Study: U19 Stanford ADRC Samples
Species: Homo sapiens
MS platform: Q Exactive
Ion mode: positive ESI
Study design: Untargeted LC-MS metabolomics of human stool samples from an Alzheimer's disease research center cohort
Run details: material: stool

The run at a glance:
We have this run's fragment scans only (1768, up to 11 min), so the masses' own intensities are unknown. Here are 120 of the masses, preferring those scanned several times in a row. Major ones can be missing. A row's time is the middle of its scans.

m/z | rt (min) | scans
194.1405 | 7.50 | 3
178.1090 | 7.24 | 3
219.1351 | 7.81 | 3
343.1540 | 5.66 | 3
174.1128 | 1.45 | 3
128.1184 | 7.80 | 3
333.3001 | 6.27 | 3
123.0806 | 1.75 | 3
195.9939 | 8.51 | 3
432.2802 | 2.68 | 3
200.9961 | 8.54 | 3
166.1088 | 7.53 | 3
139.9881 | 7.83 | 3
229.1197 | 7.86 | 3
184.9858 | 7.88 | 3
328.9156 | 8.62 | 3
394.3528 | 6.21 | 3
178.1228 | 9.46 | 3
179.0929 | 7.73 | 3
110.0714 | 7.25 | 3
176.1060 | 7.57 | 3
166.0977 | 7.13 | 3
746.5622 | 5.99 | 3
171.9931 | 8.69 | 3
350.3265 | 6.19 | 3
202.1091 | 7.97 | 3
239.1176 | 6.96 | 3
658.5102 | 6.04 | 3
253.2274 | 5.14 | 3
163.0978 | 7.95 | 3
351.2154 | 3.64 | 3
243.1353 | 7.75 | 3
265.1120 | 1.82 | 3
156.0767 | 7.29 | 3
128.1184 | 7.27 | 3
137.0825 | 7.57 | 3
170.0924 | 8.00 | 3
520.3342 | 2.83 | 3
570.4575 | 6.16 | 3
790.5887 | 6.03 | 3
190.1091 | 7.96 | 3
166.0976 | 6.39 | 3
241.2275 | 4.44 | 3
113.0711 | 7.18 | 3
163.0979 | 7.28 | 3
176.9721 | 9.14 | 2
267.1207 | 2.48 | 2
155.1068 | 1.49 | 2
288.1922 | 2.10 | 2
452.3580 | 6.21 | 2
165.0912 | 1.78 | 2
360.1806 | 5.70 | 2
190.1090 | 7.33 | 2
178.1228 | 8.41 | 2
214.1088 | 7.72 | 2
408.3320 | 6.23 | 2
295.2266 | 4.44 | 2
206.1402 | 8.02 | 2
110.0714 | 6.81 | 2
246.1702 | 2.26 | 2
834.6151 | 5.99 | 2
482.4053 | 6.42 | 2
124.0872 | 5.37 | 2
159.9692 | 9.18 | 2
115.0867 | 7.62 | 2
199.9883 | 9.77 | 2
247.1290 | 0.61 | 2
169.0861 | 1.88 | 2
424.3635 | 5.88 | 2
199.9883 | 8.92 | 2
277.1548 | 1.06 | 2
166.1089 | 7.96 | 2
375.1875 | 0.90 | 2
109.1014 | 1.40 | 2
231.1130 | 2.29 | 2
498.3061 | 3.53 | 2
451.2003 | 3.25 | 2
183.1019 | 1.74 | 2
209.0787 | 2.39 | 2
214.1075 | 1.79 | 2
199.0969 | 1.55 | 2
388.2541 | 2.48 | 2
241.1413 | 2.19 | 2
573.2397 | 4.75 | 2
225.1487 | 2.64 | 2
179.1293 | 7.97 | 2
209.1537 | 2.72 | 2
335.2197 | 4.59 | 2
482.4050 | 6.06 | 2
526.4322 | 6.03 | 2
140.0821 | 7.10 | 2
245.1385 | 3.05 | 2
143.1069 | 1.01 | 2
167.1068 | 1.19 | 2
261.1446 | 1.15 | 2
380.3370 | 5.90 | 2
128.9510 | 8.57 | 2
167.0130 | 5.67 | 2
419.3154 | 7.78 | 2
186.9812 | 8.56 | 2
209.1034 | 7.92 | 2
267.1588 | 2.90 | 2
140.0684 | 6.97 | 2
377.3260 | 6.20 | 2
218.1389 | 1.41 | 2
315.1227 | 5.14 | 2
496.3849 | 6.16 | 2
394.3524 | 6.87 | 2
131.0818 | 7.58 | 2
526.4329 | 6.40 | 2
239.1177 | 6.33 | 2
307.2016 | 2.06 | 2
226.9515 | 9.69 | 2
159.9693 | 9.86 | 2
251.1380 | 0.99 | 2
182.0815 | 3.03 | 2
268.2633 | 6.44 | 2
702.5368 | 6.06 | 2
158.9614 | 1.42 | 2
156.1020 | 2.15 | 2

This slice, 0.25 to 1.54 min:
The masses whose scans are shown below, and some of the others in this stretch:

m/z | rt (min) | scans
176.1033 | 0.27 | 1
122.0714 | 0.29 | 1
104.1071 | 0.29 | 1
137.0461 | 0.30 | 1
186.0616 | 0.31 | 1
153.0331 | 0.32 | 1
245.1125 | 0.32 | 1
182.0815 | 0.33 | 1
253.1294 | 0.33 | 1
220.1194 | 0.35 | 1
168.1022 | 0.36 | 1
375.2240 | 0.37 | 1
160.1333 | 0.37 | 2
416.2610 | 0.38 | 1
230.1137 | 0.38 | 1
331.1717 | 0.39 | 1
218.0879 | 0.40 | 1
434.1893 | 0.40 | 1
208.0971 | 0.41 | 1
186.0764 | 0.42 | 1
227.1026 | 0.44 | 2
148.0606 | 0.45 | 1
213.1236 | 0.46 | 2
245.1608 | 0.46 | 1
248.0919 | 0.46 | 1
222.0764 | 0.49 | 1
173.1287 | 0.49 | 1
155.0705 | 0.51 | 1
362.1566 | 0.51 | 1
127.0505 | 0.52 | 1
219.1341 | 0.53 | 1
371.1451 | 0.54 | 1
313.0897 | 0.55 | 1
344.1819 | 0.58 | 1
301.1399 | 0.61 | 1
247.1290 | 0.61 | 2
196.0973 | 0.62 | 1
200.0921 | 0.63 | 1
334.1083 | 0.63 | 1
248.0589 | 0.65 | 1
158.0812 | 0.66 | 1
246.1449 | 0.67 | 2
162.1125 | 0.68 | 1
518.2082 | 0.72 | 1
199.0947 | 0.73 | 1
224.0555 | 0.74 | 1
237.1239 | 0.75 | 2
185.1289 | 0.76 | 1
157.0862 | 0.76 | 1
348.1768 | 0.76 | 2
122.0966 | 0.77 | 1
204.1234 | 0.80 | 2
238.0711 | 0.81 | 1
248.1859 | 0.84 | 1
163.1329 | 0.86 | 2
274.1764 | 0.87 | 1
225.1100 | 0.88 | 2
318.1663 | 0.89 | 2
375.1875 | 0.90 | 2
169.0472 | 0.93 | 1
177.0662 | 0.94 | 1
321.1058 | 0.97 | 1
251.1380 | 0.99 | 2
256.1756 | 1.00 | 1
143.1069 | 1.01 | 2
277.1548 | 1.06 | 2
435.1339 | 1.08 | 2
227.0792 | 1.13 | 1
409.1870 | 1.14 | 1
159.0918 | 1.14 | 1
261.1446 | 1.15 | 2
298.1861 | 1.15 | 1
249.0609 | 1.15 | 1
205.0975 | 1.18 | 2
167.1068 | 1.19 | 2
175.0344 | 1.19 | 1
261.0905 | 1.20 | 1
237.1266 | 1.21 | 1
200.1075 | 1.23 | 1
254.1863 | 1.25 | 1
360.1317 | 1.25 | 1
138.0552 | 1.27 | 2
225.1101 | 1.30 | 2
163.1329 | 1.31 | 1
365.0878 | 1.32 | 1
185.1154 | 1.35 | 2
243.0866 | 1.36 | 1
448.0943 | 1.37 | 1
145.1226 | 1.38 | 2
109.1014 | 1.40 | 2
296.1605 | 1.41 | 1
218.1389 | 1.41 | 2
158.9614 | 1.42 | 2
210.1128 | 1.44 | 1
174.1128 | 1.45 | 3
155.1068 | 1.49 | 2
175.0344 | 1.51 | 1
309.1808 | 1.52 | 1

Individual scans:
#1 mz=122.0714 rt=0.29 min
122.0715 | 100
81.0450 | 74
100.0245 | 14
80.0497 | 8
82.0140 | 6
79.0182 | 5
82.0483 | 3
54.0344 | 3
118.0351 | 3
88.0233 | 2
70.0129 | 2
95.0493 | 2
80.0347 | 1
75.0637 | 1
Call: The ion is C6H8N3+.
Peak formulas, by exact mass:
  122.0715 = precursor
  81.0450 = C4H5N2+
  80.0497 = C5H6N+

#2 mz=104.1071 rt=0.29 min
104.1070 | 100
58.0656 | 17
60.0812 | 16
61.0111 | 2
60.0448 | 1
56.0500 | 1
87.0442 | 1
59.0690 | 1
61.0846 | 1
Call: Choline, C[N+](C)(C)CCO; C5H14NO, [M]+. No standard was run.
Ranked candidates for C5H14NO [M]+:
  Choline, C[N+](C)(C)CCO (91%)
  not listed (9%)
Peak formulas, by exact mass:
  104.1070 = precursor
  60.0812 = C3H10N+ protonated trimethylamine
  60.0448 = C2H6NO+
  58.0656 = C3H8N+ dimethyliminium
  56.0500 = C3H6N+

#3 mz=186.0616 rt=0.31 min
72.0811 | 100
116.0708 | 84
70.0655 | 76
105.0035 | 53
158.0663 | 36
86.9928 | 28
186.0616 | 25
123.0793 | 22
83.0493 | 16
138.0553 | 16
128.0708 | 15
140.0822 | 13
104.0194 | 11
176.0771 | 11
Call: Mass differences fit CO to 158.0663. Low-mass fragments fit 116.0708 C5H10NO2+.

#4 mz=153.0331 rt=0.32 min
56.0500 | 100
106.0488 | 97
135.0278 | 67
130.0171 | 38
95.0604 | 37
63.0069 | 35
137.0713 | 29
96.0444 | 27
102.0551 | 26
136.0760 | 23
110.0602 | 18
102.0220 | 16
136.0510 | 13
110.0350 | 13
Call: Low-mass fragments fit 56.0500 C3H6N+.

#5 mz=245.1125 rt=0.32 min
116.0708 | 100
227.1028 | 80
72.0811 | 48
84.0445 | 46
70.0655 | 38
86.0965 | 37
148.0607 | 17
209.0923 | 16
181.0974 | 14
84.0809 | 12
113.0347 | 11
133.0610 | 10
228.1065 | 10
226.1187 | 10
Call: The ion is C10H17N2O5+. Likely class: Carboxylic acids and derivatives.
Peak formulas, by exact mass:
  227.1028 = C10H15N2O4+
  209.0923 = C10H13N2O3+
  181.0974 = C9H13N2O2+
  148.0607 = C5H10NO4+
  133.0610 = C4H9N2O3+
  116.0708 = C5H10NO2+
  113.0347 = C4H5N2O2+
  86.0965 = C5H12N+
  84.0809 = C5H10N+
  84.0445 = C4H6NO+
  72.0811 = C4H10N+
  70.0655 = C4H8N+

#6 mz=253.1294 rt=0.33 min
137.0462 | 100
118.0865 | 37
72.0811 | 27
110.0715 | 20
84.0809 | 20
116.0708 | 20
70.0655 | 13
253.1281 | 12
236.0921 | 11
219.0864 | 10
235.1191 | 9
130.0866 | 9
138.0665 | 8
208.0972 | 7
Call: Tentative composition C11H17N4O3+.
Ranked candidates for C11H16N4O3 [M+H]+:
  Histidylproline, NC(Cc1c[nH]cn1)C(=O)N1CCCC1C(=O)O (22%)
  not listed (78%)
Peak formulas, by exact mass:
  253.1281 = precursor
  235.1191 = C11H15N4O2+
  138.0665 = C6H8N3O+
  137.0462 = C5H5N4O+
  130.0866 = C6H12NO2+
  118.0865 = C5H12NO2+
  116.0708 = C5H10NO2+
  110.0715 = C5H8N3+
  84.0809 = C5H10N+
  72.0811 = C4H10N+
  70.0655 = C4H8N+

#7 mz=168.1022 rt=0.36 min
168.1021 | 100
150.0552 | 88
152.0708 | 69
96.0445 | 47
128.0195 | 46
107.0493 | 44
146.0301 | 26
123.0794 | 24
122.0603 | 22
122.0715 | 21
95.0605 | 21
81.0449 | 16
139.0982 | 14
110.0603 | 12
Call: Tentative composition C9H14NO2+.

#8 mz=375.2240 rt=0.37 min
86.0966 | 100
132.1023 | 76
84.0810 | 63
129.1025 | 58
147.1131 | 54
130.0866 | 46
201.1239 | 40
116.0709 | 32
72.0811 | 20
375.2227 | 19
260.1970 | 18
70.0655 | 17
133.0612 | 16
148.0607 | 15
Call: Tentatively aspartylisoleucyllysine, CCC(C)C(NC(=O)C(N)CC(=O)O)C(=O)NC(CCCCN)C(=O)O or a related isomer (C16H30N4O6, [M+H]+). Likely class: Polypeptides.
Ranked candidates for C16H30N4O6 [M+H]+:
  aspartylisoleucyllysine, CCC(C)C(NC(=O)C(N)CC(=O)O)C(=O)NC(CCCCN)C(=O)O (43%)
  not listed (57%)
Peak formulas, by exact mass:
  375.2227 = precursor
  260.1970 = C12H26N3O3+
  201.1239 = C9H17N2O3+
  148.0607 = C5H10NO4+
  147.1131 = C6H15N2O2+
  133.0612 = C4H9N2O3+
  132.1023 = C6H14NO2+
  130.0866 = C6H12NO2+
  129.1025 = C6H13N2O+
  116.0709 = C5H10NO2+
  86.0966 = C5H12N+
  84.0810 = C5H10N+
  72.0811 = C4H10N+
  70.0655 = C4H8N+

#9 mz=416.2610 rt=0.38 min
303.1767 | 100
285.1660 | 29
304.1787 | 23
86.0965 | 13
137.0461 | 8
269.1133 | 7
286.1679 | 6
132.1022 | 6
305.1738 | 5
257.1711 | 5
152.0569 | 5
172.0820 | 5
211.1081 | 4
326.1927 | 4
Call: Low-mass fragments fit 137.0461 C5H5N4O+, 132.1022 C6H14NO2+, 86.0965 C5H12N+.

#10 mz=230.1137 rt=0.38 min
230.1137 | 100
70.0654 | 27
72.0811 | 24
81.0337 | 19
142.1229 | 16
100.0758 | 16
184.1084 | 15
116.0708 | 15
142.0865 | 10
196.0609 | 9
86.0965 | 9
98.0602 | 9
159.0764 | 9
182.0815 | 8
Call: Ion C9H16N3O4+, likely [M+H]+ of C9H15N3O4; structure open.
Peak formulas, by exact mass:
  230.1137 = precursor
  184.1084 = C8H14N3O2+
  159.0764 = C6H11N2O3+
  142.1229 = C8H16NO+
  142.0865 = C7H12NO2+
  116.0708 = C5H10NO2+
  100.0758 = C5H10NO+
  98.0602 = C5H8NO+
  86.0965 = C5H12N+
  81.0337 = C5H5O+
  72.0811 = C4H10N+
  70.0654 = C4H8N+

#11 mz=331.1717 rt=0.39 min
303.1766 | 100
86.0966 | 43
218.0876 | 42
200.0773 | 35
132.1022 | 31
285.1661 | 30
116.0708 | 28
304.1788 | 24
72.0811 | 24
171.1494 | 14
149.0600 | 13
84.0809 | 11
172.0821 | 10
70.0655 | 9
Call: Mass differences fit CO to 303.1766, CH2O2 to 285.1661. Low-mass fragments fit 132.1022 C6H14NO2+, 116.0708 C5H10NO2+, 86.0966 C5H12N+, 84.0809 C5H10N+, 72.0811 C4H10N+, 70.0655 C4H8N+. Possible markers: 86.0966 (leucine or isoleucine immonium).

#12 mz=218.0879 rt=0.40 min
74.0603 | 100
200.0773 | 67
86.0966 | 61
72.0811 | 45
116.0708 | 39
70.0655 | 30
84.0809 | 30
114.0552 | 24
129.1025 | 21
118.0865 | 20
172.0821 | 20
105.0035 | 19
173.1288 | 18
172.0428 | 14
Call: Mass differences fit H2O to 200.0773, CH2O2 to 172.0821.

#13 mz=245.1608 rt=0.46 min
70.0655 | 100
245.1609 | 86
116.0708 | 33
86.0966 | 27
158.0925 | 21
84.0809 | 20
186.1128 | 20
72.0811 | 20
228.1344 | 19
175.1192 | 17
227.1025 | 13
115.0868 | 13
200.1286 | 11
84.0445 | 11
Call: Ion C10H21N4O3+, likely [M+H]+ of C10H20N4O3; structure open. Likely class: Carboxylic acids and derivatives.
Ranked candidates for C10H20N4O3 [M+H]+:
  C4:0 N-Acyl Arginine, CCCC(=O)NC(CCCNC(=N)N)C(=O)O (in silico) (7%)
  CC(C)C(=O)NC(CCCNC(=N)N)C(=O)O (in silico) (4%)
  not listed (89%)
Peak formulas, by exact mass:
  245.1609 = precursor
  228.1344 = C10H18N3O3+
  186.1128 = C9H16NO3+
  175.1192 = C6H15N4O2+
  158.0925 = C6H12N3O2+
  116.0708 = C5H10NO2+
  115.0868 = C5H11N2O+
  86.0966 = C5H12N+
  84.0809 = C5H10N+
  84.0445 = C4H6NO+
  72.0811 = C4H10N+
  70.0655 = C4H8N+

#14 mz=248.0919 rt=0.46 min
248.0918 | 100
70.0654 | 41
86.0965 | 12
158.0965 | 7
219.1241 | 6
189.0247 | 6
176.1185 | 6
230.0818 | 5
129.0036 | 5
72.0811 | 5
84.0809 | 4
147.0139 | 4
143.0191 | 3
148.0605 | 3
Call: Tentative composition C13H14NO4+.
Peak formulas, by exact mass:
  248.0918 = precursor
  230.0818 = C13H12NO3+
  158.0965 = C11H12N+
  148.0605 = C5H10NO4+
  84.0809 = C5H10N+
  70.0654 = C4H8N+

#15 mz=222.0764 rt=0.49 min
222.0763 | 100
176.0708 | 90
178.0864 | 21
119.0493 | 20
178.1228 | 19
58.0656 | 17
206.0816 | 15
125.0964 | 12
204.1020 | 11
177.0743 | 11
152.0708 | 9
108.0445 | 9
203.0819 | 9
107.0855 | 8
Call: The ion is C11H12NO4+.
Peak formulas, by exact mass:
  222.0763 = precursor
  178.0864 = C10H12NO2+
  176.0708 = C10H10NO2+
  152.0708 = C8H10NO2+
  119.0493 = C8H7O+
  108.0445 = C6H6NO+
  107.0855 = C8H11+
  58.0656 = C3H8N+

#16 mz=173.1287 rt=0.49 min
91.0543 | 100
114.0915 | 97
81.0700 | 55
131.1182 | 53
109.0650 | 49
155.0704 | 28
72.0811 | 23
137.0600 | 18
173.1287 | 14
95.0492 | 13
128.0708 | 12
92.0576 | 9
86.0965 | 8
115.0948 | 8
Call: [M+H]+ of C8H16N2O2, probably N-(4-acetamidobutyl)acetamide, CC(=O)NCCCCNC(C)=O.
Ranked candidates for C8H16N2O2 [M+H]+:
  N-(4-acetamidobutyl)acetamide, CC(=O)NCCCCNC(C)=O (76%)
  not listed (24%)
Peak formulas, by exact mass:
  173.1287 = precursor
  131.1182 = C6H15N2O+
  128.0708 = C6H10NO2+
  114.0915 = C6H12NO+
  109.0650 = C7H9O+
  95.0492 = C6H7O+
  91.0543 = C7H7+
  86.0965 = C5H12N+
  81.0700 = C6H9+
  72.0811 = C4H10N+

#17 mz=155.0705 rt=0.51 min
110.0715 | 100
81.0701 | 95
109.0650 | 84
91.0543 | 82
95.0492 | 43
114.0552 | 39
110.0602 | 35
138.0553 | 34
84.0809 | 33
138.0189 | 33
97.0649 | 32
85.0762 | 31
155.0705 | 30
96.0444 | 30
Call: Mass differences fit CH2O2 to 109.0650, C2H4O2 to 95.0492, CH2O2 + H2O to 91.0543, C2H2O3 to 81.0701. Low-mass fragments fit 114.0552 C5H8NO2+, 110.0715 C5H8N3+, 110.0602 C6H8NO+, 109.0650 C7H9O+, 97.0649 C6H9O+, 96.0444 C5H6NO+, 95.0492 C6H7O+, 91.0543 C7H7+, 85.0762 C4H9N2+, 81.0701 C6H9+. Possible markers: 110.0715 (histidine immonium), 91.0543 (benzyl or tropylium).

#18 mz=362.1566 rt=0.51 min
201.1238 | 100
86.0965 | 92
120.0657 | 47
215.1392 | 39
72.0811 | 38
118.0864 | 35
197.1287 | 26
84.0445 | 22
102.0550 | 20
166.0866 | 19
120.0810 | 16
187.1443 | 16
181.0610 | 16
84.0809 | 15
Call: Ion C14H24N3O8+, likely [M+H]+ of C14H23N3O8; structure open.
Peak formulas, by exact mass:
  215.1392 = C10H19N2O3+
  201.1238 = C9H17N2O3+
  197.1287 = C10H17N2O2+
  187.1443 = C9H19N2O2+
  181.0610 = C8H9N2O3+
  166.0866 = C9H12NO2+
  120.0810 = C8H10N+
  120.0657 = C4H10NO3+
  118.0864 = C5H12NO2+
  102.0550 = C4H8NO2+
  86.0965 = C5H12N+
  84.0809 = C5H10N+
  84.0445 = C4H6NO+
  72.0811 = C4H10N+

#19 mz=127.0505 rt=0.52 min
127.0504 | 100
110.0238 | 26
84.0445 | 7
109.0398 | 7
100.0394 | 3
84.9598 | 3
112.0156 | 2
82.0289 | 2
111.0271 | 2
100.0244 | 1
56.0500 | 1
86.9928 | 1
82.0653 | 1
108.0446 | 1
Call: Putatively Thymine (C5H6N2O2, [M+H]+): Cc1c[nH]c(=O)[nH]c1=O.
Peak formulas, by exact mass:
  127.0504 = precursor
  110.0238 = C5H4NO2+
  109.0398 = C5H5N2O+
  84.0445 = C4H6NO+
  82.0289 = C4H4NO+
  56.0500 = C3H6N+

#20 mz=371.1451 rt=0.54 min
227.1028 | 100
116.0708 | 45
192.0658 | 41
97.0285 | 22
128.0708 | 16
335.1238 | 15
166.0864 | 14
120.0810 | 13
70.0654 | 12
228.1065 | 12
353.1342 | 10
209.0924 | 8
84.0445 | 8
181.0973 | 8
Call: The ion is C16H23N2O8+.
Peak formulas, by exact mass:
  353.1342 = C16H21N2O7+
  335.1238 = C16H19N2O6+
  227.1028 = C10H15N2O4+
  209.0924 = C10H13N2O3+
  192.0658 = C10H10NO3+
  181.0973 = C9H13N2O2+
  166.0864 = C9H12NO2+
  128.0708 = C6H10NO2+
  120.0810 = C8H10N+
  116.0708 = C5H10NO2+
  97.0285 = C5H5O2+
  84.0445 = C4H6NO+
  70.0654 = C4H8N+

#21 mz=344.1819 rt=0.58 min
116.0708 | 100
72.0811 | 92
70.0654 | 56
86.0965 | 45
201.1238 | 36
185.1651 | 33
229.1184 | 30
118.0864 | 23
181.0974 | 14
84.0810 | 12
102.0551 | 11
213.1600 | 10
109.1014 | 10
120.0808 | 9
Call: Ion C15H26N3O6+, likely [M+H]+ of C15H25N3O6; structure open.
Ranked candidates for C15H25N3O6 [M+H]+:
  Val-Glu-Pro, CC(C)C(N)C(=O)NC(CCC(=O)O)C(=O)N1CCCC1C(=O)O (38%)
  Glu-Val-Pro, CC(C)C(NC(=O)C(N)CCC(=O)O)C(=O)N1CCCC1C(=O)O (11%)
  not listed (51%)
Peak formulas, by exact mass:
  229.1184 = C10H17N2O4+
  213.1600 = C11H21N2O2+
  201.1238 = C9H17N2O3+
  185.1651 = C10H21N2O+
  181.0974 = C9H13N2O2+
  120.0808 = C8H10N+
  118.0864 = C5H12NO2+
  116.0708 = C5H10NO2+
  109.1014 = C8H13+
  102.0551 = C4H8NO2+
  86.0965 = C5H12N+
  84.0810 = C5H10N+
  72.0811 = C4H10N+
  70.0654 = C4H8N+

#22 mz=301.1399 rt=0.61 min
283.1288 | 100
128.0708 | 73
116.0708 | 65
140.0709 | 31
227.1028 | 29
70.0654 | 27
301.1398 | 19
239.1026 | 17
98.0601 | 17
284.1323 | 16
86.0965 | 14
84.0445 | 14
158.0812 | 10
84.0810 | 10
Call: Ion C13H21N2O6+, likely [M+H]+ of C13H20N2O6; structure open.
Peak formulas, by exact mass:
  301.1398 = precursor
  283.1288 = C13H19N2O5+
  239.1026 = C11H15N2O4+
  227.1028 = C10H15N2O4+
  158.0812 = C7H12NO3+
  140.0709 = C7H10NO2+
  128.0708 = C6H10NO2+
  116.0708 = C5H10NO2+
  98.0601 = C5H8NO+
  86.0965 = C5H12N+
  84.0810 = C5H10N+
  84.0445 = C4H6NO+
  70.0654 = C4H8N+

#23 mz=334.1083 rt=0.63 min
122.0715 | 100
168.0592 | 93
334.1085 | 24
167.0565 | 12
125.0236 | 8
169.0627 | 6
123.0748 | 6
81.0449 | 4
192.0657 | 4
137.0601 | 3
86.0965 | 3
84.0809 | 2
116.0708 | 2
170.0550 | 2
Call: Low-mass fragments fit 167.0565 C6H7N4O2+, 125.0236 C6H5O3+, 122.0715 C6H8N3+. Ranked ion formulas (unconfirmed): C13H16N7O2S+, score 0.09.

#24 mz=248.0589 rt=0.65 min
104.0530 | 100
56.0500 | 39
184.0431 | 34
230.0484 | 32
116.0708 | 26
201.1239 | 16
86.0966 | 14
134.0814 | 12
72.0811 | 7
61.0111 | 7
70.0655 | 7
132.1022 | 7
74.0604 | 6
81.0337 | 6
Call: Ion C9H14NO5S+, likely [M+H]+ of C9H13NO5S; structure open.
Ranked candidates for C9H13NO5S [M+H]+:
  CSCCC(NC(=O)C=CC(=O)O)C(=O)O (33%)
  C=C(C(=O)O)C(=O)NC(CCSC)C(=O)O (in silico) (4%)
  not listed (63%)
Peak formulas, by exact mass:
  230.0484 = C9H12NO4S+
  184.0431 = C8H10NO2S+
  134.0814 = C5H12NO3+
  132.1022 = C6H14NO2+
  116.0708 = C5H10NO2+
  104.0530 = C4H10NS+
  86.0966 = C5H12N+
  81.0337 = C5H5O+
  74.0604 = C3H8NO+
  72.0811 = C4H10N+
  70.0655 = C4H8N+
  61.0111 = C2H5S+
  56.0500 = C3H6N+

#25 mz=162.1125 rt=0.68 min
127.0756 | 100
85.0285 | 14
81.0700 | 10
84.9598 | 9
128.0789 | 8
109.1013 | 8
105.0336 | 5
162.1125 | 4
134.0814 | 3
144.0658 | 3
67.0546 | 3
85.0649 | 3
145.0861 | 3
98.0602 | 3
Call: Ion C7H16NO3+, likely [M+NH4]+ of C7H12O3; structure open.
Peak formulas, by exact mass:
  162.1125 = precursor
  127.0756 = C7H11O2+
  85.0285 = C4H5O2+
  81.0700 = C6H9+

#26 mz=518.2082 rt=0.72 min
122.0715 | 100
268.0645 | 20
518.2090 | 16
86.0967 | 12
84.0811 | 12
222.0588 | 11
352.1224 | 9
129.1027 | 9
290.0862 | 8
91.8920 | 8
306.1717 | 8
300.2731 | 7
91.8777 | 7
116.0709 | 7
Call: Low-mass fragments fit 129.1027 C6H13N2O+, 122.0715 C6H8N3+, 116.0709 C5H10NO2+, 86.0967 C5H12N+, 84.0811 C5H10N+.

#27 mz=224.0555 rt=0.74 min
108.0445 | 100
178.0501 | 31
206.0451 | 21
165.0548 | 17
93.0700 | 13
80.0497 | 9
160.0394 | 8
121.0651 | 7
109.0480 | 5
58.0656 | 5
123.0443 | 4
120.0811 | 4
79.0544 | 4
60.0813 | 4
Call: The ion is C10H10NO5+.
Ranked candidates for C10H9NO5 [M+H]+:
  O=Cc1ccc2n1C(CC(=O)O)C(=O)OC2 (in silico) (10%)
  O=C1C=CC(=NC(CC(=O)O)C(=O)O)C=C1 (in silico) (3%)
  not listed (87%)
Peak formulas, by exact mass:
  206.0451 = C10H8NO4+
  178.0501 = C9H8NO3+
  165.0548 = C9H9O3+
  160.0394 = C9H6NO2+
  121.0651 = C8H9O+
  108.0445 = C6H6NO+
  93.0700 = C7H9+
  80.0497 = C5H6N+

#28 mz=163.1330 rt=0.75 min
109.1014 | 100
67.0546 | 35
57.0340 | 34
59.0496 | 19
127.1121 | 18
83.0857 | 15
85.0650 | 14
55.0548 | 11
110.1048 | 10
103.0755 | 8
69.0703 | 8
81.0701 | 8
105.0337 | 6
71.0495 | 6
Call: Ion C8H19O3+, likely [M+H]+ of C8H18O3; structure open.
Peak formulas, by exact mass:
  127.1121 = C8H15O+
  109.1014 = C8H13+
  103.0755 = C5H11O2+
  85.0650 = C5H9O+
  83.0857 = C6H11+
  81.0701 = C6H9+
  71.0495 = C4H7O+
  69.0703 = C5H9+
  67.0546 = C5H7+
  59.0496 = C3H7O+
  57.0340 = C3H5O+
  55.0548 = C4H7+

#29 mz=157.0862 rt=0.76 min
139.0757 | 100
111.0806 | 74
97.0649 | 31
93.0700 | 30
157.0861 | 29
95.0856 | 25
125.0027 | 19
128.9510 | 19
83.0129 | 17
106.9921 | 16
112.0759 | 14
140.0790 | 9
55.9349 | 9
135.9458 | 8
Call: Ion C8H13O3+, likely [M+H]+ of C8H12O3; structure open.
Ranked candidates for C8H12O3 [M+H]+:
  5-(3-oxobutyl)oxolan-2-one, CC(=O)CCC1CCC(=O)O1 (15%)
  6-(2-oxopropyl)oxan-2-one, CC(=O)CC1CCCC(=O)O1 (6%)
  not listed (79%)
Peak formulas, by exact mass:
  157.0861 = precursor
  139.0757 = C8H11O2+
  111.0806 = C7H11O+
  97.0649 = C6H9O+
  95.0856 = C7H11+
  93.0700 = C7H9+
  83.0129 = C4H3O2+

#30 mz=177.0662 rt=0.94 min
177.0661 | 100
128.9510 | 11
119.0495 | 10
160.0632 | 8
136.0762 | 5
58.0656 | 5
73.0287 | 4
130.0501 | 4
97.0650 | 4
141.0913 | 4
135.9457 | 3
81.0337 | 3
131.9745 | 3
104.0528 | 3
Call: Low-mass fragments fit 141.0913 C8H13O2+, 97.0650 C6H9O+, 81.0337 C5H5O+, 73.0287 C3H5O2+.

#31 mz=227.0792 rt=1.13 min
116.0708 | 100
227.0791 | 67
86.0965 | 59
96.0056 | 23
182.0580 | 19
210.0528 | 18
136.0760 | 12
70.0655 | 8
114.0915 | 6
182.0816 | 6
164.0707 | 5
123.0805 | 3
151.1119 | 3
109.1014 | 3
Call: [M+Na]+ of C11H12N2O2; best candidate, uncertain: Tryptophan, NC(Cc1c[nH]c2ccccc12)C(=O)O.
Ranked candidates for C11H12N2O2 [M+Na]+:
  Tryptophan, NC(Cc1c[nH]c2ccccc12)C(=O)O (57%)
  not listed (43%)
Peak formulas, by exact mass:
  227.0791 = precursor
  210.0528 = C11H9NNaO2+
  182.0580 = C10H9NNaO+
  164.0707 = C9H10NO2+
  136.0760 = C8H10NO+
  116.0708 = C5H10NO2+
  96.0056 = C2H3NNaO2+
  70.0655 = C4H8N+

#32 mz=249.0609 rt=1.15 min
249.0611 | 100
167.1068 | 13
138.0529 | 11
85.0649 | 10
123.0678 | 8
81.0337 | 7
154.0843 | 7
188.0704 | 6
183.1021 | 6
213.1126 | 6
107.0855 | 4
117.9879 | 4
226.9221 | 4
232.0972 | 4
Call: Elutes with scan 31, and the two masses fit one molecule, C11H12N2O2, as [M+Na]+ there and [M+2Na-H]+ here. Going by this scan only: Low-mass fragments fit 85.0649 C5H9O+, 81.0337 C5H5O+.

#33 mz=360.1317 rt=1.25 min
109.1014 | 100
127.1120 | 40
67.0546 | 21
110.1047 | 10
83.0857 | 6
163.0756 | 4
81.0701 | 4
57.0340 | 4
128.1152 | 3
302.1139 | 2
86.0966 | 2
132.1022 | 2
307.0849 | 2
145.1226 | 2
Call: Ion C12H26NO9S+, likely [M+NH4]+ of C12H22O9S; structure open. This ion alone may not settle the call.
Peak formulas, by exact mass:
  127.1120 = C8H15O+
  109.1014 = C8H13+
  83.0857 = C6H11+
  67.0546 = C5H7+

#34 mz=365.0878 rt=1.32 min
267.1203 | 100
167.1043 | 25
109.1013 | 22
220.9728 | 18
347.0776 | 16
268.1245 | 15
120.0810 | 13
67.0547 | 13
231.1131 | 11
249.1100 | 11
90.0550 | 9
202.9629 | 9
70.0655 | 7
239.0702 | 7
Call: Appears at about the same time as scan 33, and the two masses fit one molecule, C12H22O9S, as [M+NH4]+ there and [M+Na]+ here. Without that clue: Mass differences fit H2O to 347.0776. Low-mass fragments fit 120.0810 C8H10N+, 109.1013 C8H13+, 90.0550 C3H8NO2+, 70.0655 C4H8N+, 67.0547 C5H7+.

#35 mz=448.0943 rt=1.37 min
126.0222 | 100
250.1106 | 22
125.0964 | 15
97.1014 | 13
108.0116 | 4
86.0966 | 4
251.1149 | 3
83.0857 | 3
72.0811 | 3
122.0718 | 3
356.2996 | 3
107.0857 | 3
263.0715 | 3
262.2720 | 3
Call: Low-mass fragments fit 125.0964 C8H13O+, 97.1014 C7H13+. Ranked ion formulas (unconfirmed): C17H23ClN3O7S+, score 0.32.

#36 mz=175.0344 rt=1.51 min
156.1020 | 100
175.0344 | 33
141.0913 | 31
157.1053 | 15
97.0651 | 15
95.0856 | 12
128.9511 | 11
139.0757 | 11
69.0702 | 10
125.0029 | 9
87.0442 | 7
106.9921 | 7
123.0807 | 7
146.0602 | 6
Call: Unknown.

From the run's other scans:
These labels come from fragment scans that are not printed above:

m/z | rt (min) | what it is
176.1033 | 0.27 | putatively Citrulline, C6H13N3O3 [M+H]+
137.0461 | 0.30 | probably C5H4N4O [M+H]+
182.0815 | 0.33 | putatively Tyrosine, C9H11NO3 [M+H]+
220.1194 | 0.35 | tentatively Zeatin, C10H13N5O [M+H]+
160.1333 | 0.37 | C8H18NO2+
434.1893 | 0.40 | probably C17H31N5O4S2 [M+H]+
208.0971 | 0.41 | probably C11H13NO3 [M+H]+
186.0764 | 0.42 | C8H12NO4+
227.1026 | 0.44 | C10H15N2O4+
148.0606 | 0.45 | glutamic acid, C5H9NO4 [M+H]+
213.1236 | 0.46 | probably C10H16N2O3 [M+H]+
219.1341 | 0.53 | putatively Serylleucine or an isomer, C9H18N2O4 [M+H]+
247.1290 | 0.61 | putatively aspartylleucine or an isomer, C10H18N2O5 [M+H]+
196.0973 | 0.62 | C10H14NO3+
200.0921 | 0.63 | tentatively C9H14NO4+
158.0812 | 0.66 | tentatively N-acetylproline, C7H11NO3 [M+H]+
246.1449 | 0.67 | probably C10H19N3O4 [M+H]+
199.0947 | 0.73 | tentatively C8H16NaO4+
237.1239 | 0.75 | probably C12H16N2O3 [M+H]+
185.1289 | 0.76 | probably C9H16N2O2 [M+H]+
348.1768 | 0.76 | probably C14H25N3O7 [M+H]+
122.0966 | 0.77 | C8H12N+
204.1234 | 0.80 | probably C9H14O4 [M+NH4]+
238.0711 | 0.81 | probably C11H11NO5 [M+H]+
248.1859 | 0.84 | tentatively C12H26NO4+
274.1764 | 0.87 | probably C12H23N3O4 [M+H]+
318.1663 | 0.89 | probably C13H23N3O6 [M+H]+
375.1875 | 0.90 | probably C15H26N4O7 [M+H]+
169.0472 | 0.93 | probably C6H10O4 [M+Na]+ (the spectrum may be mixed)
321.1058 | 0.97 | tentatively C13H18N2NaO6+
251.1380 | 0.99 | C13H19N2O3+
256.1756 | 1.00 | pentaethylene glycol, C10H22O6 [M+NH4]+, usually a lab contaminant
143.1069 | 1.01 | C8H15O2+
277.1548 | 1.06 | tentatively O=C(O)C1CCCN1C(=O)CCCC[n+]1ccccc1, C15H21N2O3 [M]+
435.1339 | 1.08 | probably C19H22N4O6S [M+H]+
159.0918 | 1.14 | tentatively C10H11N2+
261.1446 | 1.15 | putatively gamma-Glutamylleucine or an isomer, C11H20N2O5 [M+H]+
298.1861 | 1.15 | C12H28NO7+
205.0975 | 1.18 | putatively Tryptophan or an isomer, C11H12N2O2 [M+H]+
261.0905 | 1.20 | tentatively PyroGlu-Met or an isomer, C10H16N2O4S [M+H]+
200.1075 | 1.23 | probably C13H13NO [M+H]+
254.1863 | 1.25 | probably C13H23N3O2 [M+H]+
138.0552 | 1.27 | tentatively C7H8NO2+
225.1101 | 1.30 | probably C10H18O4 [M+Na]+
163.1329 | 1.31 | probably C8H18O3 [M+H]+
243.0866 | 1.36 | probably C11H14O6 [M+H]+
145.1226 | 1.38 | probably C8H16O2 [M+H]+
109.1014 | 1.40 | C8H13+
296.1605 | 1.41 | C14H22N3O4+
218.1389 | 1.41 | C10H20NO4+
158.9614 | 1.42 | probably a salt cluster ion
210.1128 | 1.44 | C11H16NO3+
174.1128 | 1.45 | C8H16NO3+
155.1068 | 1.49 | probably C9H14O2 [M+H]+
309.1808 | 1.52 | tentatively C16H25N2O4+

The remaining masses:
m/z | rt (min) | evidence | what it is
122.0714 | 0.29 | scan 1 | C6H8N3+
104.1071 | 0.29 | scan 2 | Choline, C5H14NO [M]+
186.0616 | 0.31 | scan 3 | no label
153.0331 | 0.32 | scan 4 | no label
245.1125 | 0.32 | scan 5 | C10H17N2O5+
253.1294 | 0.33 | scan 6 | tentatively C11H17N4O3+
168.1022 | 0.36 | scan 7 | tentatively C9H14NO2+
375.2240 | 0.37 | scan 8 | tentatively aspartylisoleucyllysine or an isomer, C16H30N4O6 [M+H]+
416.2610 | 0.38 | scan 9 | no label
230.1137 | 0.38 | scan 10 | probably C9H15N3O4 [M+H]+
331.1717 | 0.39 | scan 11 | no label
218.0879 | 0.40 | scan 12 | no label
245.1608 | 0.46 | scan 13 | probably C10H20N4O3 [M+H]+
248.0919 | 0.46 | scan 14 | tentatively C13H14NO4+
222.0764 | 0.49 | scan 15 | C11H12NO4+
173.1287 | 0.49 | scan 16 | likely N-(4-acetamidobutyl)acetamide, C8H16N2O2 [M+H]+
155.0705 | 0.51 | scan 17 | no label
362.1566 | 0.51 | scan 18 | probably C14H23N3O8 [M+H]+
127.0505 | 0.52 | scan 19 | putatively Thymine, C5H6N2O2 [M+H]+
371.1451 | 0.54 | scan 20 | C16H23N2O8+
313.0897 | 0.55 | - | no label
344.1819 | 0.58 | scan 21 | probably C15H25N3O6 [M+H]+
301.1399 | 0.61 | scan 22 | probably C13H20N2O6 [M+H]+
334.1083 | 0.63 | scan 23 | no label
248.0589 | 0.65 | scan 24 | probably C9H13NO5S [M+H]+
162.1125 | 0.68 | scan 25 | probably C7H12O3 [M+NH4]+
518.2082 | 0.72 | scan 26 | no label
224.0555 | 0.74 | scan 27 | C10H10NO5+
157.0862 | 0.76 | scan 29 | probably C8H12O3 [M+H]+
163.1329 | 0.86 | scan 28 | probably C8H18O3 [M+H]+
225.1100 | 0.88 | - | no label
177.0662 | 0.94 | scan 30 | no label
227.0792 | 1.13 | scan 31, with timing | probably [M+Na]+ of the molecule that gives 205.0975 (putatively Tryptophan or an isomer)
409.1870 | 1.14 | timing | probably [2M+H]+ of the molecule that gives 205.0975 (putatively Tryptophan or an isomer)
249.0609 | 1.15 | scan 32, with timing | probably [M+2Na-H]+ of the molecule that gives 205.0975 (putatively Tryptophan or an isomer)
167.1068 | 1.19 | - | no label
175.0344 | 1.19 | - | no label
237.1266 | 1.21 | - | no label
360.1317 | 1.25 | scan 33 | probably C12H22O9S [M+NH4]+
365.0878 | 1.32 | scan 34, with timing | probably [M+Na]+ of the molecule that gives 360.1317 (C12H22O9S)
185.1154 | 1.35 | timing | probably [M+Na]+ of the molecule that gives 163.1329 (C8H18O3)
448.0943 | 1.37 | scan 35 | no label
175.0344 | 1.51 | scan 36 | no label

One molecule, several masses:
- At 1.18 min, 4 masses probably come from one molecule, putatively Tryptophan or an isomer (C11H12N2O2): 205.0975 [M+H]+, 227.0792 [M+Na]+, 249.0609 [M+2Na-H]+ and 409.1870 [2M+H]+.
- At 1.25 min, 2 masses probably come from one molecule, C12H22O9S: 360.1317 [M+NH4]+ and 365.0878 [M+Na]+.
- At 1.31 min, 2 masses probably come from one molecule, C8H18O3: 163.1329 [M+H]+ and 185.1154 [M+Na]+.